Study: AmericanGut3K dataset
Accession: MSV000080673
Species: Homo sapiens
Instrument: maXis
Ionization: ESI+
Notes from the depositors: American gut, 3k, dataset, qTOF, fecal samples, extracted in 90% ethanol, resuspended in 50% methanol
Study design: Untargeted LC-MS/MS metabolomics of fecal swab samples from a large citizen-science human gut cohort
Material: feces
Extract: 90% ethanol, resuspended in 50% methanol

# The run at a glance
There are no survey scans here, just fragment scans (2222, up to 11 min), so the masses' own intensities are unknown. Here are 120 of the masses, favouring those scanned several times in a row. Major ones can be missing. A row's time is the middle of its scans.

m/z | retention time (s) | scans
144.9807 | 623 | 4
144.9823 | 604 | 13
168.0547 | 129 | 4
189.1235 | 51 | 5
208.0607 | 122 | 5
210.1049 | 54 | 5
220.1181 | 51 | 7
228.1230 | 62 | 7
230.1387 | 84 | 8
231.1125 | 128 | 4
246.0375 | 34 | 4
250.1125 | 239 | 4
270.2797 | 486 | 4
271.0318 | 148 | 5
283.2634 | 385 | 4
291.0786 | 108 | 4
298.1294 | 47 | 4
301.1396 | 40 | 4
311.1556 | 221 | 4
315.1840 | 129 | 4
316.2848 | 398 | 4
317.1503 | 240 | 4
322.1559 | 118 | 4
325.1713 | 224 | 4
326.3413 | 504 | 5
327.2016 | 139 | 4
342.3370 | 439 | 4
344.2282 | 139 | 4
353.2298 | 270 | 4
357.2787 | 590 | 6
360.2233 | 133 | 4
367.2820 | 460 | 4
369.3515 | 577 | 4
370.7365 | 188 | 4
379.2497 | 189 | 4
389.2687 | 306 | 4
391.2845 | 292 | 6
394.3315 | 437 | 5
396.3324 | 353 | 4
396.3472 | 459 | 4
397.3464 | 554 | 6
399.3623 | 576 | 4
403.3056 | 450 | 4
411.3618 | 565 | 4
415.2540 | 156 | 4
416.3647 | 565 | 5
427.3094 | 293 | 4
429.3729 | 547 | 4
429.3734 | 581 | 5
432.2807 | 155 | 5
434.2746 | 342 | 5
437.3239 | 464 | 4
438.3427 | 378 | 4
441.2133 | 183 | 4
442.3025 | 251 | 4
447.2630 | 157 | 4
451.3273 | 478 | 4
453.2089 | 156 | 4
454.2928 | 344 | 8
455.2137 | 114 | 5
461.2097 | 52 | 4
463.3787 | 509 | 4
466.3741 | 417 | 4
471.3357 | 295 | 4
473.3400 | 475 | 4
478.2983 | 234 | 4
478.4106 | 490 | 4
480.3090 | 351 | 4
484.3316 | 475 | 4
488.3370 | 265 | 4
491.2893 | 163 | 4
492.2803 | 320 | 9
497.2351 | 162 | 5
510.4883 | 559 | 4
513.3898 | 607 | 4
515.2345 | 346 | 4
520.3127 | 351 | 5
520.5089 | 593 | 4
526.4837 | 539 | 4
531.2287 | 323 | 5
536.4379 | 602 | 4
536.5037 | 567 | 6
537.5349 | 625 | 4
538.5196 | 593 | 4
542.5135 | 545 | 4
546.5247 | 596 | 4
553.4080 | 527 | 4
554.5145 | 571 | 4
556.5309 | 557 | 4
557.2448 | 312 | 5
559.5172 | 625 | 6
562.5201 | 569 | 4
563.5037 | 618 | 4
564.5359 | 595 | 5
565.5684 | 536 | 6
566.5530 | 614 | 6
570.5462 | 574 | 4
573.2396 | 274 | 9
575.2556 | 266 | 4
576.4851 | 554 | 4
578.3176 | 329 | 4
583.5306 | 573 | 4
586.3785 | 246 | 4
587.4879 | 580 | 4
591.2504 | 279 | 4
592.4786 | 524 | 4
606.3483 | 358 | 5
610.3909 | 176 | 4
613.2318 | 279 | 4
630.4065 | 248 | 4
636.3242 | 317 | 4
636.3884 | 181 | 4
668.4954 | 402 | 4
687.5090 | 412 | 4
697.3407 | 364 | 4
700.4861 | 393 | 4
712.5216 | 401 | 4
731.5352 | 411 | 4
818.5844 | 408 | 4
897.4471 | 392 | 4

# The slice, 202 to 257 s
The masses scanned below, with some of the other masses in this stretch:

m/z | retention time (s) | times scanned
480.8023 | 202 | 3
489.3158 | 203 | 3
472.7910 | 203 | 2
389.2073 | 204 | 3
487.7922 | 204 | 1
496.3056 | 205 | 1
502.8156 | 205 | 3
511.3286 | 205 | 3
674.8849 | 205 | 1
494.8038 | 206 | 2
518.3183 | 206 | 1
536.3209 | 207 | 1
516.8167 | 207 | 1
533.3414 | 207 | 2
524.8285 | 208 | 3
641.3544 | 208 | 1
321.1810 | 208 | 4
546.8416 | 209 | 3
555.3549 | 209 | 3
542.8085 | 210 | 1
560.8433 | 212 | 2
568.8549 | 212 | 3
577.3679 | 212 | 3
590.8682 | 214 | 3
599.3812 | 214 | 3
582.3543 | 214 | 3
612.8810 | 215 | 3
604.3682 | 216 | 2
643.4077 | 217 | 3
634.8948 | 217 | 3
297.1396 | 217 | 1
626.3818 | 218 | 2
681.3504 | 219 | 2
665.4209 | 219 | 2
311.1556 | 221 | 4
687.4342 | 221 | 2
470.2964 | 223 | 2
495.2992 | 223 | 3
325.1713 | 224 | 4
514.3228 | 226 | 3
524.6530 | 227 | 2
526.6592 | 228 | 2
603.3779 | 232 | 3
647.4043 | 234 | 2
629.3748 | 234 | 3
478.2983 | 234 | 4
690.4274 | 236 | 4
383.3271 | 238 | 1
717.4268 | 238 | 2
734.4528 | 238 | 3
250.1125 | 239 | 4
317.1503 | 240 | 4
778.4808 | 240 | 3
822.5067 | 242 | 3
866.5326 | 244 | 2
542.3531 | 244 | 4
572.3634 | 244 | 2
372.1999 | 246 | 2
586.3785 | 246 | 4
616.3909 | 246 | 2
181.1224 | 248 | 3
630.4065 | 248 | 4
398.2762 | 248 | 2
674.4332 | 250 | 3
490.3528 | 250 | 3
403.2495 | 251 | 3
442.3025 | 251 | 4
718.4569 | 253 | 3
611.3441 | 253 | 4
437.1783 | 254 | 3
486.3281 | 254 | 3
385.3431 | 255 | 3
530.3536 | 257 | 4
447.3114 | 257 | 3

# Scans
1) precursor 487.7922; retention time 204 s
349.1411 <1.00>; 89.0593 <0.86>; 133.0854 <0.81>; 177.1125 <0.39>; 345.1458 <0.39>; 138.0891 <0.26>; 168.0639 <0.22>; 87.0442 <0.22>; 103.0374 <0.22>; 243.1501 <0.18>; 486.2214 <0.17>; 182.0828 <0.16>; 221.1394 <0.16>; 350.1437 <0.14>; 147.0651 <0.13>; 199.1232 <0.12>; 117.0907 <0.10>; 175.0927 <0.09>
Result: Fragments with one fitting formula: 147.0651 C6H11O4+, 117.0907 C6H13O2+, 89.0593 C4H9O2+, 87.0442 C4H7O2+. Possible markers: 89.0593 (polyethylene glycol unit).

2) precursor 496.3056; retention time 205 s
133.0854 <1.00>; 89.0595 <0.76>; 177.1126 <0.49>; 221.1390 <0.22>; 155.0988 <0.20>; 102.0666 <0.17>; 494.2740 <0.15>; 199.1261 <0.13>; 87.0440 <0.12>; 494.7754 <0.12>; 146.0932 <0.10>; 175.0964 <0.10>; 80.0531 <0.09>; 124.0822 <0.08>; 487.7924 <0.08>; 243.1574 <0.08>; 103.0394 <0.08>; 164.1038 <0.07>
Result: Fragments with one fitting formula: 103.0394 C4H7O3+, 89.0595 C4H9O2+, 87.0440 C4H7O2+. Possible markers: 89.0595 (polyethylene glycol unit).

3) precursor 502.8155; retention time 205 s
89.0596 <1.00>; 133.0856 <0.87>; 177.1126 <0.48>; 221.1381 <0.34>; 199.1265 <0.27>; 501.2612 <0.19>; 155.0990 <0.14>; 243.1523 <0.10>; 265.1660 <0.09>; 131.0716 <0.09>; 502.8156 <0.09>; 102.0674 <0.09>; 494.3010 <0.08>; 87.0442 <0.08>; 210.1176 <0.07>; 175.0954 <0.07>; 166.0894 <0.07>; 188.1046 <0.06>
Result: Fragments with one fitting formula: 89.0596 C4H9O2+, 87.0442 C4H7O2+. Possible markers: 89.0596 (polyethylene glycol unit).

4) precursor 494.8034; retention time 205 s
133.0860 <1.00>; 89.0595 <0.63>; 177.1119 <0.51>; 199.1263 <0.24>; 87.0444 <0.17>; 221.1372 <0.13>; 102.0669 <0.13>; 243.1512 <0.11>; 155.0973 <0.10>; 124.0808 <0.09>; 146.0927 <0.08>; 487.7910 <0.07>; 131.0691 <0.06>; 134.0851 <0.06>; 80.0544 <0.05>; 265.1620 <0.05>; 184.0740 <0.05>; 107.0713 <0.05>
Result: Fragments with one fitting formula: 146.0927 C5H12N3O2+, 89.0595 C4H9O2+, 87.0444 C4H7O2+. Possible markers: 89.0595 (polyethylene glycol unit).

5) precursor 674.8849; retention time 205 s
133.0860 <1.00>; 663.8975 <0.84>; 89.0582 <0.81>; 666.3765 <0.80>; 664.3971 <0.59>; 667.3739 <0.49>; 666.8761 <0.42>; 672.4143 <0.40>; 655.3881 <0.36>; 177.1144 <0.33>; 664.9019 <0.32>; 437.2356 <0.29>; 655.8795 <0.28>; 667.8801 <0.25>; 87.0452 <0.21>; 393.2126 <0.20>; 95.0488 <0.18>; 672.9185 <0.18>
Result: Fragments with one fitting formula: 95.0488 C6H7O+.

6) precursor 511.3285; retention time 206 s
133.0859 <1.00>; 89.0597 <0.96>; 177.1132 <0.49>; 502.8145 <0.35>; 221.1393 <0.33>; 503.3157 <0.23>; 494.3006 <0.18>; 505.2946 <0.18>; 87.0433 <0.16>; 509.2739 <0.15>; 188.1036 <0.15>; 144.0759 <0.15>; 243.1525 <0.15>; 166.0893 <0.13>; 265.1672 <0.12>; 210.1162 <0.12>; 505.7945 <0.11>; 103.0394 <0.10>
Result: Ion formula probably C28H47O8+. A better scan would help confirm this.

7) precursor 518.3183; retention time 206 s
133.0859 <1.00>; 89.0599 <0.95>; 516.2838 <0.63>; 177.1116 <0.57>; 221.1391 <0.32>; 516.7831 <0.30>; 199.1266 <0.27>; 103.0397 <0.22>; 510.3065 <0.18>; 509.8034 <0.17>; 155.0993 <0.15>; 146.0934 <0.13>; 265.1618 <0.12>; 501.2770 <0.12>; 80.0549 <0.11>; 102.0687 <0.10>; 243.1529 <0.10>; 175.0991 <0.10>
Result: Ion formula probably C22H48NO12+. A better scan would help confirm this. Estimated probability 0.76.
Assigned peaks:
m/z 89.0599 C4H9O2+
m/z 103.0397 C4H7O3+
m/z 177.1116 C8H17O4+
m/z 221.1391 C10H21O5+

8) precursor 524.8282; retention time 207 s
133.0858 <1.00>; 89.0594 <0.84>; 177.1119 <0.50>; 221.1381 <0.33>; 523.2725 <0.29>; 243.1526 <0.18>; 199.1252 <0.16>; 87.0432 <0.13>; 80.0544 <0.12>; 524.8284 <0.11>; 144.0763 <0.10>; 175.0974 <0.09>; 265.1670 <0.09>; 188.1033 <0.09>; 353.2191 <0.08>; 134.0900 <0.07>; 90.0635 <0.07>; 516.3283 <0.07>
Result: Fragments with one fitting formula: 144.0763 C5H10N3O2+, 89.0594 C4H9O2+. Possible markers: 89.0594 (polyethylene glycol unit).

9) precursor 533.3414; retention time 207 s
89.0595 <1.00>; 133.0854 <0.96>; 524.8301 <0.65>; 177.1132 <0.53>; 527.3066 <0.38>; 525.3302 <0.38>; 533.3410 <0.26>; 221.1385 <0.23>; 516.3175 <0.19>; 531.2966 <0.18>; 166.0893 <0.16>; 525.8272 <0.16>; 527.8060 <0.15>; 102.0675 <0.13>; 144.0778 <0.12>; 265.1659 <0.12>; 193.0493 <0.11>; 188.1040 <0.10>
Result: Fragments with one fitting formula: 89.0595 C4H9O2+. Possible markers: 89.0595 (polyethylene glycol unit).

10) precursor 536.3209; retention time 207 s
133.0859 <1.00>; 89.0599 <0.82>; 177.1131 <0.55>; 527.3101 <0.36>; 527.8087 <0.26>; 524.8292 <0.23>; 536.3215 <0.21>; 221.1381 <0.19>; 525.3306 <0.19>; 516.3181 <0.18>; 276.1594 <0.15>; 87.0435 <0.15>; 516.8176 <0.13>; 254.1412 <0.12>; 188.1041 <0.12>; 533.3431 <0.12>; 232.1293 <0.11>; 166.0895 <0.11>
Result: Fragments with one fitting formula: 89.0599 C4H9O2+, 87.0435 C4H7O2+. Possible markers: 89.0599 (polyethylene glycol unit).

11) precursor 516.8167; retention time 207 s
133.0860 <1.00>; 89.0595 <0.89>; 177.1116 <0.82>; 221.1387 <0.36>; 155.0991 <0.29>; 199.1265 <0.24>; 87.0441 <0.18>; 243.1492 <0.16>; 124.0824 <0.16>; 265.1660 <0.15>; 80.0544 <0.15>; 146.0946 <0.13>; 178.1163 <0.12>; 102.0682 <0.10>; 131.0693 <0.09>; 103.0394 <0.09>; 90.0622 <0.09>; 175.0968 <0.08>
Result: Fragments with one fitting formula: 103.0394 C4H7O3+, 89.0595 C4H9O2+, 87.0441 C4H7O2+. Possible markers: 89.0595 (polyethylene glycol unit).

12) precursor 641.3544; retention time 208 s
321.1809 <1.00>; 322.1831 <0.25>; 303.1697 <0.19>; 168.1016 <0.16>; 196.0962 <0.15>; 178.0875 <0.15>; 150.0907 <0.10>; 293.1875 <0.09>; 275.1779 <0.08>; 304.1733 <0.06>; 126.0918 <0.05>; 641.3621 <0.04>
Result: Likely formula C17H24N2O4 ([2M+H]+, ion C34H49N4O8+). Another ion of the same compound would help confirm this. Estimated probability 0.79.
Assigned peaks:
m/z 126.0918 C7H12NO+
m/z 150.0907 C9H12NO+
m/z 168.1016 C9H14NO2+
m/z 196.0962 C10H14NO3+
m/z 303.1697 C17H23N2O3+
m/z 321.1809 C17H25N2O4+

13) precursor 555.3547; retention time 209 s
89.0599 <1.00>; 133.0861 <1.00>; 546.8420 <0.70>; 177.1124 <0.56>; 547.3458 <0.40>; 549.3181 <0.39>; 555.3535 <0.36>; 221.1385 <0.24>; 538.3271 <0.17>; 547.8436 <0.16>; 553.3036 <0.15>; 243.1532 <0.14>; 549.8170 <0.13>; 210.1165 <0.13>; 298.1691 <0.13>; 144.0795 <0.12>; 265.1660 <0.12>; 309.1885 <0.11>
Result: Precursor loses NH3 to 538.3271. Fragments with one fitting formula: 89.0599 C4H9O2+. Possible markers: 89.0599 (polyethylene glycol unit).

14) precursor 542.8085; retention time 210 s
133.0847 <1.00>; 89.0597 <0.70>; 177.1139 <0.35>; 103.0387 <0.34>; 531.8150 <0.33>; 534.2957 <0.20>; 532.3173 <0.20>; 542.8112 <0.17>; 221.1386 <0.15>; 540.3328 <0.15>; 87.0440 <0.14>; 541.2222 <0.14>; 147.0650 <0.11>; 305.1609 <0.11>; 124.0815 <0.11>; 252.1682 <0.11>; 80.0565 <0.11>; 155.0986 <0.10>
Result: Fragments with one fitting formula: 147.0650 C6H11O4+, 103.0387 C4H7O3+, 89.0597 C4H9O2+, 87.0440 C4H7O2+. Possible markers: 89.0597 (polyethylene glycol unit).

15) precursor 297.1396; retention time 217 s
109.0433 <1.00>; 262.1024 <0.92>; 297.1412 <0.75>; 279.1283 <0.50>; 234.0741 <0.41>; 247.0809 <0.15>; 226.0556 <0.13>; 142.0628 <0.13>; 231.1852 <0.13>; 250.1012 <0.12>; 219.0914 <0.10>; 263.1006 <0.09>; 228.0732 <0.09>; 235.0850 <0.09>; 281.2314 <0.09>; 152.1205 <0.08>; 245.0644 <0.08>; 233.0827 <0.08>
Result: Ion formula C18H18FN2O+; adduct and structure open.

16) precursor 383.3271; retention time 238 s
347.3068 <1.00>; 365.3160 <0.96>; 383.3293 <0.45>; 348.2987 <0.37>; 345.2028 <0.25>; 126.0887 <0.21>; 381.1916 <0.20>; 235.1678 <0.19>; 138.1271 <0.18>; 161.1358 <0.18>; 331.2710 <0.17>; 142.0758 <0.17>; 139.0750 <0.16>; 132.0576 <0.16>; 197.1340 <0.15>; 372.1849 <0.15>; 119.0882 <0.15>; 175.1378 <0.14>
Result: Ion formula probably C22H43N2O3+. Much of the strong signal is not assigned to this ion.

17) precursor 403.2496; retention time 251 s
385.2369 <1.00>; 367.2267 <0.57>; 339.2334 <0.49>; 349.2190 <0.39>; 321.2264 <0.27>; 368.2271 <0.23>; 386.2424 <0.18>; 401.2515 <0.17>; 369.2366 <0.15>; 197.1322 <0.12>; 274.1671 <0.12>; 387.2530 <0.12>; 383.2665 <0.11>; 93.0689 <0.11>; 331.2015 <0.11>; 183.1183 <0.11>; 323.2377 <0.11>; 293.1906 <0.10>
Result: Ion formula C24H35O5+; adduct and structure open. A better scan would help confirm this.

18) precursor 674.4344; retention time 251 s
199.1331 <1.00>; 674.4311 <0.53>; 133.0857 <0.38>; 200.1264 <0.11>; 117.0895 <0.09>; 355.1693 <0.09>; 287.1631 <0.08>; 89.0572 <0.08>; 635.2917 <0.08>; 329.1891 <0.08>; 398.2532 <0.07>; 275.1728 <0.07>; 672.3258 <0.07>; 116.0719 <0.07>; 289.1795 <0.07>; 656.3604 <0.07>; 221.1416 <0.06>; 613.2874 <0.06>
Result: Ion formula probably C31H64NO14+. A better scan would help confirm this. Estimated probability 0.74.
Assigned peaks:
m/z 199.1331 C11H19O3+
m/z 287.1631 C18H23O3+
m/z 289.1795 C18H25O3+
m/z 329.1891 C24H25O+
m/z 355.1693 C25H23O2+
m/z 674.4311 C31H64NO14+ (precursor)

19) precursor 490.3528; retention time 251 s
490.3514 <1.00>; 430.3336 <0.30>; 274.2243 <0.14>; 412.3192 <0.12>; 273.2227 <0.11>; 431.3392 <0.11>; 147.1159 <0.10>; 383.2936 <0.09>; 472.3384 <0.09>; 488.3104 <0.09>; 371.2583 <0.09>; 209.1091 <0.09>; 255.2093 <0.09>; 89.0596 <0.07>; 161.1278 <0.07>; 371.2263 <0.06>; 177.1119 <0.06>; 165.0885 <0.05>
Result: Ion formula C29H48NO5+; adduct and structure open.

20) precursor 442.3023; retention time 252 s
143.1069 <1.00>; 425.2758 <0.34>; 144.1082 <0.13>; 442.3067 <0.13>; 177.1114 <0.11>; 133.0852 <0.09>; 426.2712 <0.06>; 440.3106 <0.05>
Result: Likely CCCCCC(=O)OCCOCCOCCOCCOCCOCCOCCO (C20H40O9, [M+NH4]+). Estimated probability 0.72. Likely class: Fatty Acyls.
Chance of each structure for C20H40O9 [M+NH4]+:
CCCCCC(=O)OCCOCCOCCOCCOCCOCCOCCO 0.72
other 0.28
Assigned peaks:
m/z 143.1069 C8H15O2+ (piece *CCOC(=O)CCCCC)
m/z 177.1114 C8H17O4+ (piece *CCOCCOCCOCCO)
m/z 425.2758 C20H41O9+ (loss of NH3)

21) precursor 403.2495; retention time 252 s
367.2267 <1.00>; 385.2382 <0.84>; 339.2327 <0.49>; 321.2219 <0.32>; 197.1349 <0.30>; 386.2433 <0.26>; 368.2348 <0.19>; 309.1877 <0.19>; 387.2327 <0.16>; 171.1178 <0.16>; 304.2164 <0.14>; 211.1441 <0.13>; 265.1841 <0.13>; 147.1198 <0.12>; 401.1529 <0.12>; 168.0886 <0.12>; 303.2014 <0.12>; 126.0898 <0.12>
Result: Ion formula C24H35O5+; adduct and structure open. A better scan would help confirm this. Estimated probability 0.97.
Chance of each structure for C24H34O5 [M+H]+:
Dehydrocholic acid, CC(CCC(=O)O)C1CCC2C3C(=O)CC4CC(=O)CCC4(C)C3CC(=O)C12C 0.22
3,12,15-Trioxo-5beta-cholan-24-oic Acid, CC(CCC(=O)O)C1CC(=O)C2C3CCC4CC(=O)CCC4(C)C3CC(=O)C12C 0.09
CC(CCC(=O)O)C1CCC2C3CC(=O)C4CC(=O)CCC4(C)C3CC(=O)C12C 0.08
CC(CCC(=O)O)C1CCC2C3CCC4=C(O)C(=O)CCC4(C)C3CC(=O)C12C 0.07
other 0.54
Assigned peaks:
m/z 321.2219 C23H29O+
m/z 339.2327 C23H31O2+ (loss of CH2O2 + H2O)
m/z 367.2267 C24H31O3+ (loss of 2 H2O)
m/z 368.2348 C24H32O3+•
m/z 385.2382 C24H33O4+ (loss of H2O)

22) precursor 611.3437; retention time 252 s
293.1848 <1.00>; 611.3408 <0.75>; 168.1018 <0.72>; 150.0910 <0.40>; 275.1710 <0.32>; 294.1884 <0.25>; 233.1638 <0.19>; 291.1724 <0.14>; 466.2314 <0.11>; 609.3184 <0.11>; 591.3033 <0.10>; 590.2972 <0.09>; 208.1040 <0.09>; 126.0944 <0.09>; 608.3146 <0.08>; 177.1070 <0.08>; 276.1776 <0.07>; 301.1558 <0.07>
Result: Likely formula C33H46N4O7 ([M+H]+, ion C33H47N4O7+). Estimated probability 0.77.
Assigned peaks:
m/z 150.0910 C9H12NO+
m/z 168.1018 C9H14NO2+
m/z 233.1638 C14H21N2O+
m/z 275.1710 C11H23N4O4+
m/z 291.1724 C19H21N3+•
m/z 293.1848 C16H25N2O3+
m/z 611.3408 C33H47N4O7+ (precursor)

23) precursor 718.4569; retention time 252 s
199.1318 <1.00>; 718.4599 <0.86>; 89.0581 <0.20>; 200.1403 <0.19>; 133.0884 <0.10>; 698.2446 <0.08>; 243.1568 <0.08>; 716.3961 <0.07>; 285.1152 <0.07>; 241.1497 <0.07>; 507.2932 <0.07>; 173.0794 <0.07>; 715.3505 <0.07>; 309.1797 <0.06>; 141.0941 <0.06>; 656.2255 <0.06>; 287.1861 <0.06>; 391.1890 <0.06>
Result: Ion formula probably C33H68NO15+. A better scan would help confirm this. Estimated probability 0.81.
Assigned peaks:
m/z 199.1318 C11H19O3+
m/z 287.1861 C15H27O5+
m/z 391.1890 C25H27O4+

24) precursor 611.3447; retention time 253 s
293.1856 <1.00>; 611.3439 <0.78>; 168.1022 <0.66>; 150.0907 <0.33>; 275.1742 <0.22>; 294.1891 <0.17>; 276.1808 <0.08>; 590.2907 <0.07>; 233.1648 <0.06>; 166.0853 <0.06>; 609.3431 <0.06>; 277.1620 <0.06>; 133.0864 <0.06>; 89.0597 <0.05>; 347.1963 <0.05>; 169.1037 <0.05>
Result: Likely formula C33H46N4O7 ([M+H]+, ion C33H47N4O7+). Estimated probability 0.80. Likely class: Tetrapyrroles and derivatives.
Assigned peaks:
m/z 150.0907 C9H12NO+
m/z 166.0853 C9H12NO2+
m/z 168.1022 C9H14NO2+
m/z 233.1648 C14H21N2O+
m/z 276.1808 C13H26NO5+
m/z 293.1856 C16H25N2O3+
m/z 347.1963 C19H27N2O4+
m/z 611.3439 C33H47N4O7+ (precursor)

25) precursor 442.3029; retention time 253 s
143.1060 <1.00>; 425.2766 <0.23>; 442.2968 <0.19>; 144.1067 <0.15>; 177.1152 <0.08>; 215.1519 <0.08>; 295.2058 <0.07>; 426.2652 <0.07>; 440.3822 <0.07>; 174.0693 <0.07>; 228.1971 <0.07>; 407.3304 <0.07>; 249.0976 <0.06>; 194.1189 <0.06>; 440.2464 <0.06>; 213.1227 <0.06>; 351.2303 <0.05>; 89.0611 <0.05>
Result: [M+NH4]+ of C20H40O9; best candidate, uncertain: CCCCCC(=O)OCCOCCOCCOCCOCCOCCOCCO. A better scan would help confirm this. Estimated probability 0.68.
Chance of each structure for C20H40O9 [M+NH4]+:
CCCCCC(=O)OCCOCCOCCOCCOCCOCCOCCO 0.68
other 0.32
Assigned peaks:
m/z 143.1060 C8H15O2+
m/z 442.2968 C20H44NO9+ (precursor)

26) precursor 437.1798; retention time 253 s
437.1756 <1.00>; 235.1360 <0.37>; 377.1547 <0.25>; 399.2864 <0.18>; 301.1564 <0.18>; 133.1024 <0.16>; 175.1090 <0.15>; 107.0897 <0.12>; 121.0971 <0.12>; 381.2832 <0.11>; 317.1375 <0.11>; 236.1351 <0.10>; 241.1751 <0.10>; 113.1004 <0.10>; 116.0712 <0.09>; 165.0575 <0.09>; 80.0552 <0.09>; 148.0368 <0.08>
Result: Ion formula probably C20H30NaO9+. A better scan would help confirm this.

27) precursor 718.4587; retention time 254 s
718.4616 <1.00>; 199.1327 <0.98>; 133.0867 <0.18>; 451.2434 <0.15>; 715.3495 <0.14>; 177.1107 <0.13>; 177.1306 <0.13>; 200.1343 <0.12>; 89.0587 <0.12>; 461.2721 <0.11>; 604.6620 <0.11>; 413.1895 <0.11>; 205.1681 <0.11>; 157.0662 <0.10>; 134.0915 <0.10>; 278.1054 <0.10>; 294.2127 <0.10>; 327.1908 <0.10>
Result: Ion formula probably C33H68NO15+. A better scan would help confirm this.

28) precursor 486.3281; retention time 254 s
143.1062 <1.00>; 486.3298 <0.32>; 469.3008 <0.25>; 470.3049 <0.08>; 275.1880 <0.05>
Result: Ion formula probably C22H48NO10+. Another ion of the same compound would help confirm this. Estimated probability 0.64.
Assigned peaks:
m/z 143.1062 C8H15O2+
m/z 469.3008 C22H45O10+ (loss of NH3)
m/z 486.3298 C22H48NO10+ (precursor)

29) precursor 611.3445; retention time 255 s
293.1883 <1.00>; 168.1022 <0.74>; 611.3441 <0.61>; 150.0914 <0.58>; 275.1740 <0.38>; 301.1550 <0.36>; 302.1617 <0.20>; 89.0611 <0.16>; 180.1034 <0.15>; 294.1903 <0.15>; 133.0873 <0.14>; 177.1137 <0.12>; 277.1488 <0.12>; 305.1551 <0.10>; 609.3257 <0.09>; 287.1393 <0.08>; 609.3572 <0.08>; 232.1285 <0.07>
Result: Likely formula C33H46N4O7 ([M+H]+, ion C33H47N4O7+). Estimated probability 0.79. Likely class: Tetrapyrroles and derivatives. A better scan would help confirm this.
Assigned peaks:
m/z 150.0914 C9H12NO+
m/z 168.1022 C9H14NO2+
m/z 232.1285 C9H18N3O4+
m/z 287.1393 C16H19N2O3+
m/z 293.1883 C19H23N3+•
m/z 301.1550 C17H21N2O3+
m/z 302.1617 C17H22N2O3+•
m/z 611.3441 C33H47N4O7+ (precursor)

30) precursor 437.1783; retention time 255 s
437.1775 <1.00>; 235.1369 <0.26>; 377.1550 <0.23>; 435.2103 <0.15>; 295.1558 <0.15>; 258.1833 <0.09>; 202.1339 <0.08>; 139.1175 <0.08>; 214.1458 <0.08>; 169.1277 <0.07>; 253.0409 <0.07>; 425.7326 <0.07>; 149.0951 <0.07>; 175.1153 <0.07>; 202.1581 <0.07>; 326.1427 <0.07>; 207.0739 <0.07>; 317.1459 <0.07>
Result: Ion formula probably C20H30NaO9+. A better scan would help confirm this.

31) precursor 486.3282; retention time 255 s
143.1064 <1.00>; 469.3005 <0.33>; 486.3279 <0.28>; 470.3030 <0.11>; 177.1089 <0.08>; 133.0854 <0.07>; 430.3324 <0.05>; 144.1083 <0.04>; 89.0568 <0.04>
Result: Ion formula probably C22H48NO10+. Another ion of the same compound would help confirm this. Estimated probability 0.70.
Assigned peaks:
m/z 143.1064 C8H15O2+
m/z 469.3005 C22H45O10+ (loss of NH3)
m/z 486.3279 C22H48NO10+ (precursor)

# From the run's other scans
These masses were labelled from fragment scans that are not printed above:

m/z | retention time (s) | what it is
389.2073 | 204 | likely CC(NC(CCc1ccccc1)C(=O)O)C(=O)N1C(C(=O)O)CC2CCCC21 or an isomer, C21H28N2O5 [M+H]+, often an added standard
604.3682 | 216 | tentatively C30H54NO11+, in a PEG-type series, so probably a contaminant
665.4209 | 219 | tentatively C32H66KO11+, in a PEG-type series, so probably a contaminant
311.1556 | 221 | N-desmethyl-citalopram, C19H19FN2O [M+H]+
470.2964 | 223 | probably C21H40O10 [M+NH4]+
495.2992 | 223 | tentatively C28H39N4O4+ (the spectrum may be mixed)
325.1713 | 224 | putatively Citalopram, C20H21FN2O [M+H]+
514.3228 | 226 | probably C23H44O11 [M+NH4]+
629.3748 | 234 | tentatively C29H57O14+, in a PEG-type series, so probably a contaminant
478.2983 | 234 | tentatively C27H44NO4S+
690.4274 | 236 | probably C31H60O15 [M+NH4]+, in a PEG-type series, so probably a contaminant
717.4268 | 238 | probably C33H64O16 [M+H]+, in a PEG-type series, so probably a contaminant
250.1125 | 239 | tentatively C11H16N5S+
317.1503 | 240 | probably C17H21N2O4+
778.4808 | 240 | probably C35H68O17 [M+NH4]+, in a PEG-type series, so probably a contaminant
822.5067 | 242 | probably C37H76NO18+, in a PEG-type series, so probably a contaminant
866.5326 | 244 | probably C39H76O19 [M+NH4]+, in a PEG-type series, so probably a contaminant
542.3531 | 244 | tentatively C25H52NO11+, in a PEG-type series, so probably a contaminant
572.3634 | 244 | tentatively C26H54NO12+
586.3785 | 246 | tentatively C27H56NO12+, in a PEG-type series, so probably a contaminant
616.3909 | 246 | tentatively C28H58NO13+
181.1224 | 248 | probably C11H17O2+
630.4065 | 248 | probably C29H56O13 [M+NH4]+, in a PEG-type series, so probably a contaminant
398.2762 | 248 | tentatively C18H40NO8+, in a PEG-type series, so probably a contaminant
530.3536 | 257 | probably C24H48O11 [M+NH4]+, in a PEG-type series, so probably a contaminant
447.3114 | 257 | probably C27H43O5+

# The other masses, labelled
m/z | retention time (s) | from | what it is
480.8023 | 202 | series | probably a PEG-type polymer or detergent, one of a series 44.026 Da apart in neutral mass
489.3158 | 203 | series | probably a PEG-type polymer or detergent, one of a series 44.026 Da apart in neutral mass
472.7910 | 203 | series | probably a PEG-type polymer or detergent, one of a series 44.026 Da apart in neutral mass
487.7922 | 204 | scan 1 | unknown
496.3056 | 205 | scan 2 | unknown
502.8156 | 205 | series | probably a PEG-type polymer or detergent, one of a series 44.026 Da apart in neutral mass
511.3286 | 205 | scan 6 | tentatively C28H47O8+, in a PEG-type series, so probably a contaminant
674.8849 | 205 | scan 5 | unknown
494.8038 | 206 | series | probably a PEG-type polymer or detergent, one of a series 44.026 Da apart in neutral mass
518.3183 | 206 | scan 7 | tentatively C22H48NO12+
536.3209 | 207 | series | probably a PEG-type polymer or detergent, one of a series 44.026 Da apart in neutral mass
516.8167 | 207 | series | probably a PEG-type polymer or detergent, one of a series 44.026 Da apart in neutral mass
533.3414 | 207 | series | probably a PEG-type polymer or detergent, one of a series 44.026 Da apart in neutral mass
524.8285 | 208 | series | probably a PEG-type polymer or detergent, one of a series 44.026 Da apart in neutral mass
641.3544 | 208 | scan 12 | probably C17H24N2O4 [2M+H]+
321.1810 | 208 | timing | probably [M+H]+ of the molecule that gives 641.3544 (C17H24N2O4)
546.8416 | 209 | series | probably a PEG-type polymer or detergent, one of a series 44.026 Da apart in neutral mass
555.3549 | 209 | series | probably a PEG-type polymer or detergent, one of a series 44.026 Da apart in neutral mass
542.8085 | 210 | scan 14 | unknown
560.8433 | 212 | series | probably a PEG-type polymer or detergent, one of a series 44.026 Da apart in neutral mass
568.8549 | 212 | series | probably a PEG-type polymer or detergent, one of a series 44.026 Da apart in neutral mass
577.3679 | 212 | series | probably a PEG-type polymer or detergent, one of a series 44.026 Da apart in neutral mass
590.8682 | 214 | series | probably a PEG-type polymer or detergent, one of a series 44.026 Da apart in neutral mass
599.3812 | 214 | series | probably a PEG-type polymer or detergent, one of a series 44.026 Da apart in neutral mass
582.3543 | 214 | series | probably a PEG-type polymer or detergent, one of a series 44.026 Da apart in neutral mass
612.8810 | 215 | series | probably a PEG-type polymer or detergent, one of a series 44.026 Da apart in neutral mass
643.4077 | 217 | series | probably a PEG-type polymer or detergent, one of a series 44.026 Da apart in neutral mass
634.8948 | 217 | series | probably a PEG-type polymer or detergent, one of a series 44.026 Da apart in neutral mass
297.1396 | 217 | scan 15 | probably C18H18FN2O+
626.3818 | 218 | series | probably a PEG-type polymer or detergent, one of a series 44.026 Da apart in neutral mass
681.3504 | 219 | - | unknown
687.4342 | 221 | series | probably a PEG-type polymer or detergent, one of a series 44.026 Da apart in neutral mass
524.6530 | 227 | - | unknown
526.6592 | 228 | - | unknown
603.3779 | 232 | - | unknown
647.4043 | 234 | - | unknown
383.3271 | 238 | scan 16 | tentatively C22H43N2O3+ (the spectrum may be mixed)
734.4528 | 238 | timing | probably [M+NH4]+ of the molecule that gives 717.4268 (C33H64O16), in a PEG-type series, so probably a contaminant
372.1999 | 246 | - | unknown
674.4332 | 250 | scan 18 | tentatively C31H64NO14+, in a PEG-type series, so probably a contaminant
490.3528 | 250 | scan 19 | probably C29H48NO5+
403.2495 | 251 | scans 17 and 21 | probably C24H35O5+
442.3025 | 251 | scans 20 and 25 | likely CCCCCC(=O)OCCOCCOCCOCCOCCOCCOCCO, C20H40O9 [M+NH4]+, usually a lab contaminant
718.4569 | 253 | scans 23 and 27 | tentatively C33H68NO15+, in a PEG-type series, so probably a contaminant
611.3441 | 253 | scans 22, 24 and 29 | probably C33H46N4O7 [M+H]+
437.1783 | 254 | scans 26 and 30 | tentatively C20H30NaO9+
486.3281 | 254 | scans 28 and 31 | tentatively C22H48NO10+, in a PEG-type series, so probably a contaminant
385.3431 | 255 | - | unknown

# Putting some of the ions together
- At 208 s, 2 masses probably come from one molecule, C17H24N2O4: 641.3544 [2M+H]+ and 321.1810 [M+H]+.
- At 238 s, 2 masses probably come from one molecule, C33H64O16, in a PEG-type series, so probably a contaminant: 717.4268 [M+H]+ and 734.4528 [M+NH4]+.